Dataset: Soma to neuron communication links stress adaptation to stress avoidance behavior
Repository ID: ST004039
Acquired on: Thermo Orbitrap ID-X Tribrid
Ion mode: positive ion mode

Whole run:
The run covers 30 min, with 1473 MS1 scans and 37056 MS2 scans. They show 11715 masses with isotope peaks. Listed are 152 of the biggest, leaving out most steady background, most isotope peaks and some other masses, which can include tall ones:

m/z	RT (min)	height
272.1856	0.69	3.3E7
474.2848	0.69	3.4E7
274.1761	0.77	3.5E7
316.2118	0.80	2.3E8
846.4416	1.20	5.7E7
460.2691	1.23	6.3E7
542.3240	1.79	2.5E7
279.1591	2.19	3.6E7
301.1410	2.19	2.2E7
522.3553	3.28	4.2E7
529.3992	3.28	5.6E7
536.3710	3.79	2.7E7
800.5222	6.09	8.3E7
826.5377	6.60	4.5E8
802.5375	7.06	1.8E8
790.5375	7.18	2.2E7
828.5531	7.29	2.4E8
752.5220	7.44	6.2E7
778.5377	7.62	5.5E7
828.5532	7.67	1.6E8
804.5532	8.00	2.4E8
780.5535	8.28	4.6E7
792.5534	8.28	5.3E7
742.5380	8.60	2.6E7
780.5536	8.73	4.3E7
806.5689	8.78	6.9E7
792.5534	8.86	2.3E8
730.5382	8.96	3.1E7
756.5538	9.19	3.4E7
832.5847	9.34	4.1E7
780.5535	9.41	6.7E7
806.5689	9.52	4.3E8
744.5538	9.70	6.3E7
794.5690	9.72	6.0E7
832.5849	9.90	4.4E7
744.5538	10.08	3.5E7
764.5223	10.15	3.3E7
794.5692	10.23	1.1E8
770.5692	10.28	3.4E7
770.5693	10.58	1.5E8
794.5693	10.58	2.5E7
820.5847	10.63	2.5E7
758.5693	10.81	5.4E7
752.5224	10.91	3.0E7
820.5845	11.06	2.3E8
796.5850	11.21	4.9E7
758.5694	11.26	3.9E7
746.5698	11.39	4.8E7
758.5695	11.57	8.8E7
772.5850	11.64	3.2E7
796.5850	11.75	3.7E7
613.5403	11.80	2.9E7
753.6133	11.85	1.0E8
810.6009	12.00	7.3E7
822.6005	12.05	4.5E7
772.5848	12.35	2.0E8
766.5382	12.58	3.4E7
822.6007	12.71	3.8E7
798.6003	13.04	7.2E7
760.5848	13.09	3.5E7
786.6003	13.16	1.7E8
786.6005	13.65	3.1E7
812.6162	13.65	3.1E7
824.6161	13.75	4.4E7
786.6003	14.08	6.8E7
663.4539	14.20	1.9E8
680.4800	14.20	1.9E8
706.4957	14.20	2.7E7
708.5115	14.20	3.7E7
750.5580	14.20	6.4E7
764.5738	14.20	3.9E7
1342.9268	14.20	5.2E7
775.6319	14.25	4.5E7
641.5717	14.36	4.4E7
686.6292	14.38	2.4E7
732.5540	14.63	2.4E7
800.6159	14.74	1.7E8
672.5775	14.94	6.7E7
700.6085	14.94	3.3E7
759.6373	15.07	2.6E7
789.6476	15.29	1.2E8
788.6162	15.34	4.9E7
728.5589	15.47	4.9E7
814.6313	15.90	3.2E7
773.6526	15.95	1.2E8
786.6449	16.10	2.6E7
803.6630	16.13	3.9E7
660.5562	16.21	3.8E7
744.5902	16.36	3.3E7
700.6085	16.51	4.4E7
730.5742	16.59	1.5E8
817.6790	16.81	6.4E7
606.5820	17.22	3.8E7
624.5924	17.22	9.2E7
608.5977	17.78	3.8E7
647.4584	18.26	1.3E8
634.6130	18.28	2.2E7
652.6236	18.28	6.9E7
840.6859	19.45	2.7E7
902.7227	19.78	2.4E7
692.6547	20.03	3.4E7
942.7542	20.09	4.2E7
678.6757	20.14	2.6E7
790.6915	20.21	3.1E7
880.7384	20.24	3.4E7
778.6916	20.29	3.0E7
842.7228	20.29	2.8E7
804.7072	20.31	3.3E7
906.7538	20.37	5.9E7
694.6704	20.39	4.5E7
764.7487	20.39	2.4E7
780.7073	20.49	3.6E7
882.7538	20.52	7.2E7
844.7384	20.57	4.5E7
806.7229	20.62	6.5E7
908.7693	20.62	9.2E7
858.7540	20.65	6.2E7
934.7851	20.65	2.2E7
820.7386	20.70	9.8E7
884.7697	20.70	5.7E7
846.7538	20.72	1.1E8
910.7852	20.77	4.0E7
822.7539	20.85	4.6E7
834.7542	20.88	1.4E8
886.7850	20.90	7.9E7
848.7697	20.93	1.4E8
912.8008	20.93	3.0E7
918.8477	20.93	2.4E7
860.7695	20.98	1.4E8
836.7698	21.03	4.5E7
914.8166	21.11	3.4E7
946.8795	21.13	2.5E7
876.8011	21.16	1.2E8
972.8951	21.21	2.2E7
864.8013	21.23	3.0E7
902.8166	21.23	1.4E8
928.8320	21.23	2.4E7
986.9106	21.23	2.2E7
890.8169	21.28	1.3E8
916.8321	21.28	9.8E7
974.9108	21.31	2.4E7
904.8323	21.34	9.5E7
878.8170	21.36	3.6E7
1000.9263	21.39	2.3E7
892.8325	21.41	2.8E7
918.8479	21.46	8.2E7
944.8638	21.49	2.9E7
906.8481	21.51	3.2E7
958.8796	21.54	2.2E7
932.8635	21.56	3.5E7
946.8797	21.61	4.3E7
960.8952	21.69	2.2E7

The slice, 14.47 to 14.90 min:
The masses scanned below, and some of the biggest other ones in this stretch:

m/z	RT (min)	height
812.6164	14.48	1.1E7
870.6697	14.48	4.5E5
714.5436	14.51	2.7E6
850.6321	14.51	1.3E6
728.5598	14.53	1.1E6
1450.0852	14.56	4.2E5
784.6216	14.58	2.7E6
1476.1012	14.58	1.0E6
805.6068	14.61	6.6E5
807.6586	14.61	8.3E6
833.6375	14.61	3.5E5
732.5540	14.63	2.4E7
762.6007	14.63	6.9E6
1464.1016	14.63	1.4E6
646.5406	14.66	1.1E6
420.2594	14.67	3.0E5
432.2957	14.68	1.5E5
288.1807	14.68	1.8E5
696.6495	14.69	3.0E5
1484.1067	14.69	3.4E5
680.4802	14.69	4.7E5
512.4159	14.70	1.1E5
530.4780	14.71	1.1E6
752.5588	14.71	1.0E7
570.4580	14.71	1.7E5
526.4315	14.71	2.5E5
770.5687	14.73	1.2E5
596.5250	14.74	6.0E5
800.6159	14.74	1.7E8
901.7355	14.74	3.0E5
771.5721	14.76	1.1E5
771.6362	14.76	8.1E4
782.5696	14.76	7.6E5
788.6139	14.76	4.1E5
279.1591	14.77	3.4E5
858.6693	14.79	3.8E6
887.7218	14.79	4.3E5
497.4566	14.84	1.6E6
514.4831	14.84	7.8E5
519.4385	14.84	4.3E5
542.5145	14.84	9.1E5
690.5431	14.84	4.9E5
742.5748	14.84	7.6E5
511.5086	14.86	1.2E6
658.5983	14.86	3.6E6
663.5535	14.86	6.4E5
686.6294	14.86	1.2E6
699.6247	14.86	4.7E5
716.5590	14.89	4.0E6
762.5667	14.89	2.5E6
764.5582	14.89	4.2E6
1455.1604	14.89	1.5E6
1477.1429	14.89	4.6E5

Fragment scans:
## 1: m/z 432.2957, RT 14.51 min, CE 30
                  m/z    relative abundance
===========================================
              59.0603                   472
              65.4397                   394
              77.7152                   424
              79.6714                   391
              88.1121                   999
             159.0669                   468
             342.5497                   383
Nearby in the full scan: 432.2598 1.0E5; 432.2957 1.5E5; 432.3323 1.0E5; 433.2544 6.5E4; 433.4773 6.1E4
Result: Tentative composition C22H42NO7+. A better scan would help confirm this. Some main peaks are unassigned, so the spectrum may be mixed. The spectrum may be mixed.

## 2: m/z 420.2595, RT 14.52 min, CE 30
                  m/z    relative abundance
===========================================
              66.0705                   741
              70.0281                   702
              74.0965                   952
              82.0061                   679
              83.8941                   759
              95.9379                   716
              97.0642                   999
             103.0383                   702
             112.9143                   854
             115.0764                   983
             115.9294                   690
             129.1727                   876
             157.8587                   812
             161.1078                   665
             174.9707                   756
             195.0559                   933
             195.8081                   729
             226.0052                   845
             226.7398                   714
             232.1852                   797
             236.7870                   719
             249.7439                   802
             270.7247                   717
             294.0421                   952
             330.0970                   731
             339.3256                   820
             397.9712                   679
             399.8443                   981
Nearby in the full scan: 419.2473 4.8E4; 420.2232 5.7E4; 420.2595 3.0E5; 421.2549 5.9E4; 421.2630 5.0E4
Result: Tentative composition C20H38NO8+. This ion alone may not settle the call. Some main peaks are unassigned, so the spectrum may be mixed.

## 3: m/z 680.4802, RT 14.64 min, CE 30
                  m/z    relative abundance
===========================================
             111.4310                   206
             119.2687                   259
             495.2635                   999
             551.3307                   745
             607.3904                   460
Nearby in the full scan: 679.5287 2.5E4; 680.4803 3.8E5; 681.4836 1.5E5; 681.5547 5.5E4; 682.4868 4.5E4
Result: Tentative composition C42H67NO4P+. A better scan would help confirm this.

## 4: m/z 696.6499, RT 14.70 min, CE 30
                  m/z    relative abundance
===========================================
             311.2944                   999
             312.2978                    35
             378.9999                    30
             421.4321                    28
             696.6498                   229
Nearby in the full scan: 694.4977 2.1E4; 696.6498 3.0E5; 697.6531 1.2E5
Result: Composition C43H86NO5+; not identified further.
Chance of each structure for C43H86NO5 [M]+: 2-hydroxyethyl-methyl-bis(2-octadecanoyloxyethyl)azanium, CCCCCCCCCCCCCCCCCC(=O)OCC[N+](C)(CCO)CCOC(=O)CCCCCCCCCCCCCCCCC 26%; something else 74%
Fragment ions: 311.2944 C20H39O2+; 696.6498 C43H86NO5+ (precursor)

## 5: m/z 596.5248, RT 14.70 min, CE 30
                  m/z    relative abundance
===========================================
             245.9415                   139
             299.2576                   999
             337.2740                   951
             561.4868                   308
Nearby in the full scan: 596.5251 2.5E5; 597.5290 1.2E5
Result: Tentative composition C36H70NO5+.
Fragment ions: 299.2576 C18H35O3+; 337.2740 C21H37O3+; 561.4868 C36H65O4+ loss of H2O + NH3

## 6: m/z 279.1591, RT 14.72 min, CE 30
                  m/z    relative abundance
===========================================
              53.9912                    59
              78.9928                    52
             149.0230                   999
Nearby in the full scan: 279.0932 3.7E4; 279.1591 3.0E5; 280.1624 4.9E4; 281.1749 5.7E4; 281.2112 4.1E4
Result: Tentative composition C16H23O4+.
Chance of each structure for C16H22O4 [M+H]+: Dibutyl phthalate, CCCCOC(=O)c1ccccc1C(=O)OCCCC 26%; Diisobutyl phthalate, CC(C)COC(=O)c1ccccc1C(=O)OCC(C)C 5%; Octyl hydrogen phthalate, CCCCCCCCOC(=O)c1ccccc1C(=O)O 4%; something else 65%
Fragment ions: 149.0230 C8H5O3+

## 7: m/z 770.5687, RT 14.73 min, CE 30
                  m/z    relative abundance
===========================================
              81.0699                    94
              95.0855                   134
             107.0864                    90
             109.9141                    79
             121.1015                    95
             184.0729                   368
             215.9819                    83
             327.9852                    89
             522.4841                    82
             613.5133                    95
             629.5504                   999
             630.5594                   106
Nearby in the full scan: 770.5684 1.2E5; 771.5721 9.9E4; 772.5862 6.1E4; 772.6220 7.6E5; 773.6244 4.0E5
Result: Composition C43H81NO8P+; not identified further. A better scan would help confirm this.
Fragment ions: 81.0699 C6H9+; 95.0855 C7H11+; 121.1015 C9H13+; 184.0729 C5H15NO4P+; 629.5504 C41H73O4+

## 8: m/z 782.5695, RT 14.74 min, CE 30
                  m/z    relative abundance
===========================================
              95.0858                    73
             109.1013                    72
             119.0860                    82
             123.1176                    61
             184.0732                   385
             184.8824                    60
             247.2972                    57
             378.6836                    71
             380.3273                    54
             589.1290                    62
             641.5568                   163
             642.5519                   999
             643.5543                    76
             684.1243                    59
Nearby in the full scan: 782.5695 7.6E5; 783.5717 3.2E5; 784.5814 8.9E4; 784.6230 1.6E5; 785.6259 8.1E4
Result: Composition C44H81NO8P+; not identified further.

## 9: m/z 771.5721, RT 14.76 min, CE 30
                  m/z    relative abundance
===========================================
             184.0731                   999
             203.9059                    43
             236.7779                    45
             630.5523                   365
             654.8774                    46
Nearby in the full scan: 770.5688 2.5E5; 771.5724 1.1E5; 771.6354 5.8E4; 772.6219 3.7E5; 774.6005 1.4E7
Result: Tentative composition C43H81NO8P+. The selected precursor is its M+1 isotope peak.

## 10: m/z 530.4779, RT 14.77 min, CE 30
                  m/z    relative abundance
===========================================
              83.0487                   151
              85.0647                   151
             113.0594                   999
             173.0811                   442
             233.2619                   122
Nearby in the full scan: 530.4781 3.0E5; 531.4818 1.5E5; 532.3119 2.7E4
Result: Ion C31H64NO5+, likely [M+NH4]+ of C31H60O5; structure open.
Fragment ions: 83.0487 C5H7O+; 85.0647 C5H9O+; 113.0594 C6H9O2+; 173.0811 C8H13O4+

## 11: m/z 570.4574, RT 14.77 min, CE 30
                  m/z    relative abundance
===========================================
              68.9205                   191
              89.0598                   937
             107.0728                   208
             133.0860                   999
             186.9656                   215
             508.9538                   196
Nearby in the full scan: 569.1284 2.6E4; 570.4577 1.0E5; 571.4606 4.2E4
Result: Composition C29H64NO9+; not identified further.
Fragment ions: 89.0598 C4H9O2+; 133.0860 C6H13O3+

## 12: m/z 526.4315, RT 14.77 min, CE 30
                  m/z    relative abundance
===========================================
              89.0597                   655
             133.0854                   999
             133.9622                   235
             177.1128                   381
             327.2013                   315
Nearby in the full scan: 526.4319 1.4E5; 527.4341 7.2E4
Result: Tentative composition C27H60NO8+.
Chance of each structure for C27H56O8 [M+NH4]+: CCCCCCCCCCCCCOCCOCCOCCOCCOCCOCCOCCO 18%; something else 82%
Fragment ions: 327.2013 C14H31O8+

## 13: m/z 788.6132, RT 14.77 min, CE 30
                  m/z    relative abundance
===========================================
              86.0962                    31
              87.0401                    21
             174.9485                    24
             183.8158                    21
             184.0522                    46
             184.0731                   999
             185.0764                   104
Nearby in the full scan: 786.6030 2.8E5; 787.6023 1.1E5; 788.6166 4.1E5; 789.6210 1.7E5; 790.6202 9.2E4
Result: Fragments are those of a phosphatidylcholine. Mass fits PC 36:1, C44H86NO8P, as [M+H]+.
Fragment ions: 184.0731 C5H15NO4P+

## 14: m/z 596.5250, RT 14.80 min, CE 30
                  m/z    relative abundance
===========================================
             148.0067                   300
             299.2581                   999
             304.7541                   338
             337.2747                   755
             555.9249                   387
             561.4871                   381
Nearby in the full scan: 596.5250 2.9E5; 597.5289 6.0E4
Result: [M+NH4]+ of DG 15:0_18:2, C36H66O5 (rule-based lipid annotation).
Fragment ions: 299.2581 C18H35O3+; 561.4871 C36H65O4+ loss of H2O + NH3

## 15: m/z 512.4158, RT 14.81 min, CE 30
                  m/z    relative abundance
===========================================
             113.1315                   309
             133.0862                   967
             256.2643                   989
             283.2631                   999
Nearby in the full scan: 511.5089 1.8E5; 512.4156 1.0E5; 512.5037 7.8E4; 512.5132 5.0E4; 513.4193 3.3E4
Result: Tentative composition C26H58NO8+. A better scan would help confirm this. The spectrum may be mixed.

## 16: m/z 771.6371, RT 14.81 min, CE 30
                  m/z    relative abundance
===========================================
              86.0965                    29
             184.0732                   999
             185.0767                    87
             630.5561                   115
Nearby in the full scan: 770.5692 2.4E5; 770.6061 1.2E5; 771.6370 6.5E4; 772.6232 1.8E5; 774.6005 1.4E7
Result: [M+H]+ of SM 39:2;O2, C44H87N2O6P.
Fragment ions: 184.0732 C5H15NO4P+; 630.5561 C37H77NO4P+

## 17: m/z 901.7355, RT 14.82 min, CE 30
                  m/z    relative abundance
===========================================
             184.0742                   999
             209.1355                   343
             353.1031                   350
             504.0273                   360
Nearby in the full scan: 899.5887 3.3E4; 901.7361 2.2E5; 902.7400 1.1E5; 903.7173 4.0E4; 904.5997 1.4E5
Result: Tentative composition C51H102N2O8P+. A better scan would help confirm this.

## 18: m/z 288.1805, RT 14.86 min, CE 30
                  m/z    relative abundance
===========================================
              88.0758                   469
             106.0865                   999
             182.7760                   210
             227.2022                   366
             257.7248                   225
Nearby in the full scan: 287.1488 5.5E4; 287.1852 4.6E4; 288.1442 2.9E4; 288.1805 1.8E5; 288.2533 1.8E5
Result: Composition C14H26NO5+; not identified further.
Fragment ions: 88.0758 C4H10NO+; 106.0865 C4H12NO2+

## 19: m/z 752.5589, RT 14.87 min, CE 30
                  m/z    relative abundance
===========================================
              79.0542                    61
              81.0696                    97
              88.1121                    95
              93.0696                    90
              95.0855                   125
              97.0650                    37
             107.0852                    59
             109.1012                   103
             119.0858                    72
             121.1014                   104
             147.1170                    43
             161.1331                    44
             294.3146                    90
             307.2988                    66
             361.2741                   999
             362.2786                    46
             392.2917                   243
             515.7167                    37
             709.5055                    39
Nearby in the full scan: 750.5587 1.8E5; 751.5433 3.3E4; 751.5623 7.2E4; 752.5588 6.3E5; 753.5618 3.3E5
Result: Tentative: PE O-38:5 (C43H78NO7P, [M+H]+).
Fragment ions: 93.0696 C7H9+; 95.0855 C7H11+; 97.0650 C6H9O+; 107.0852 C8H11+; 109.1012 C8H13+; 119.0858 C9H11+; 121.1014 C9H13+; 147.1170 C11H15+; 161.1331 C12H17+; 294.3146 C20H40N+; 361.2741 C23H37O3+; 392.2917 C20H43NO4P+

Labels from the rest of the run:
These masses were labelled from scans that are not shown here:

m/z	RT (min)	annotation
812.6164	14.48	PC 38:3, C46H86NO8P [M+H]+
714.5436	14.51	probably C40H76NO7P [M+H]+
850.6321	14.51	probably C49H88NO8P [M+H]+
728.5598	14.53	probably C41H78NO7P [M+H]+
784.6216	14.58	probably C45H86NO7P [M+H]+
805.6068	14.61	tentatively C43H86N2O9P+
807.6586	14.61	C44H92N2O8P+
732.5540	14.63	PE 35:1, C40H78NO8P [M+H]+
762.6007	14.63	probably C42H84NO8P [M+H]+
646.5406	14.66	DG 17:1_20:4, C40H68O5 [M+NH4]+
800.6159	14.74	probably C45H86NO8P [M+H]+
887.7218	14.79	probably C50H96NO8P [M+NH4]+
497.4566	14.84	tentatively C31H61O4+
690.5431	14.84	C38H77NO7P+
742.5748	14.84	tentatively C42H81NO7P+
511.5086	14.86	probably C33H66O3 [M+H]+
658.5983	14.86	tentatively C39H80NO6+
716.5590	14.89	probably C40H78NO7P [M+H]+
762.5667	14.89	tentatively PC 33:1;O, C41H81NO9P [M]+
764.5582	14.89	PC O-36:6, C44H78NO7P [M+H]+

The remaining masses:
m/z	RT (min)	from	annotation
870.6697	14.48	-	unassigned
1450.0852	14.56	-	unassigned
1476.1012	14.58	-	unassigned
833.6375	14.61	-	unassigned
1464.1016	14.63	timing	probably [2M+H]+ of the molecule that gives 732.5540 (PE 35:1)
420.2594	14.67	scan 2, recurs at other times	tentatively C20H38NO8+ (the spectrum may be mixed) (perhaps background, or a peak's tail)
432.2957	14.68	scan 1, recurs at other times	tentatively C22H42NO7+ (the spectrum may be mixed) (perhaps background, or a peak's tail)
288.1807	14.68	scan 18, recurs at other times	C14H26NO5+ (perhaps background, or a peak's tail)
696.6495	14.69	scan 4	C43H86NO5+
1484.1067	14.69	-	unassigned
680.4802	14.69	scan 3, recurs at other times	tentatively C42H67NO4P+ (perhaps background, or a peak's tail)
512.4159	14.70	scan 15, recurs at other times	tentatively C26H58NO8+ (the spectrum may be mixed) (perhaps background, or a peak's tail)
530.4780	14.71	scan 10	probably C31H60O5 [M+NH4]+
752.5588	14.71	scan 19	tentatively PE O-38:5 or an isomer, C43H78NO7P [M+H]+
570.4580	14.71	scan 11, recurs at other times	C29H64NO9+ (perhaps background, or a peak's tail)
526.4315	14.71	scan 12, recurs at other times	tentatively C27H60NO8+ (perhaps background, or a peak's tail)
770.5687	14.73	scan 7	probably C43H81NO8P+
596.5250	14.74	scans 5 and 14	DG 15:0_18:2, C36H66O5 [M+NH4]+
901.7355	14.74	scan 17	tentatively C51H102N2O8P+
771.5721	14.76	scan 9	perhaps an isotope peak of C43H81NO8P+
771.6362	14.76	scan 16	SM 39:2;O2, C44H87N2O6P [M+H]+
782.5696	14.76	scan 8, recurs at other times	probably C44H81NO8P+ (perhaps background, or a peak's tail)
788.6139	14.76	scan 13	PC 36:1, C44H86NO8P [M+H]+
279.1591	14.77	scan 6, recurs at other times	tentatively C16H23O4+ (perhaps background, or a peak's tail)
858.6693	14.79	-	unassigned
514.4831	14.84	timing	probably [M+NH4]+ of the molecule that gives 497.4566 (tentatively C31H60O4)
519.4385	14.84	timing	probably [M+Na]+ of the molecule that gives 497.4566 (tentatively C31H60O4)
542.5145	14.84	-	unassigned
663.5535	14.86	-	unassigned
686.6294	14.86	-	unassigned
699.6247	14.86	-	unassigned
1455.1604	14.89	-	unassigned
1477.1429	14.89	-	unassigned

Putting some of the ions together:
- At 14.63 min, 2 masses probably come from one molecule, PE 35:1 (C40H78NO8P): 732.5540 [M+H]+ and 1464.1016 [2M+H]+.
- At 14.84 min, 3 masses probably come from one molecule, C31H60O4: 497.4566 [M+H]+, 519.4385 [M+Na]+ and 514.4831 [M+NH4]+.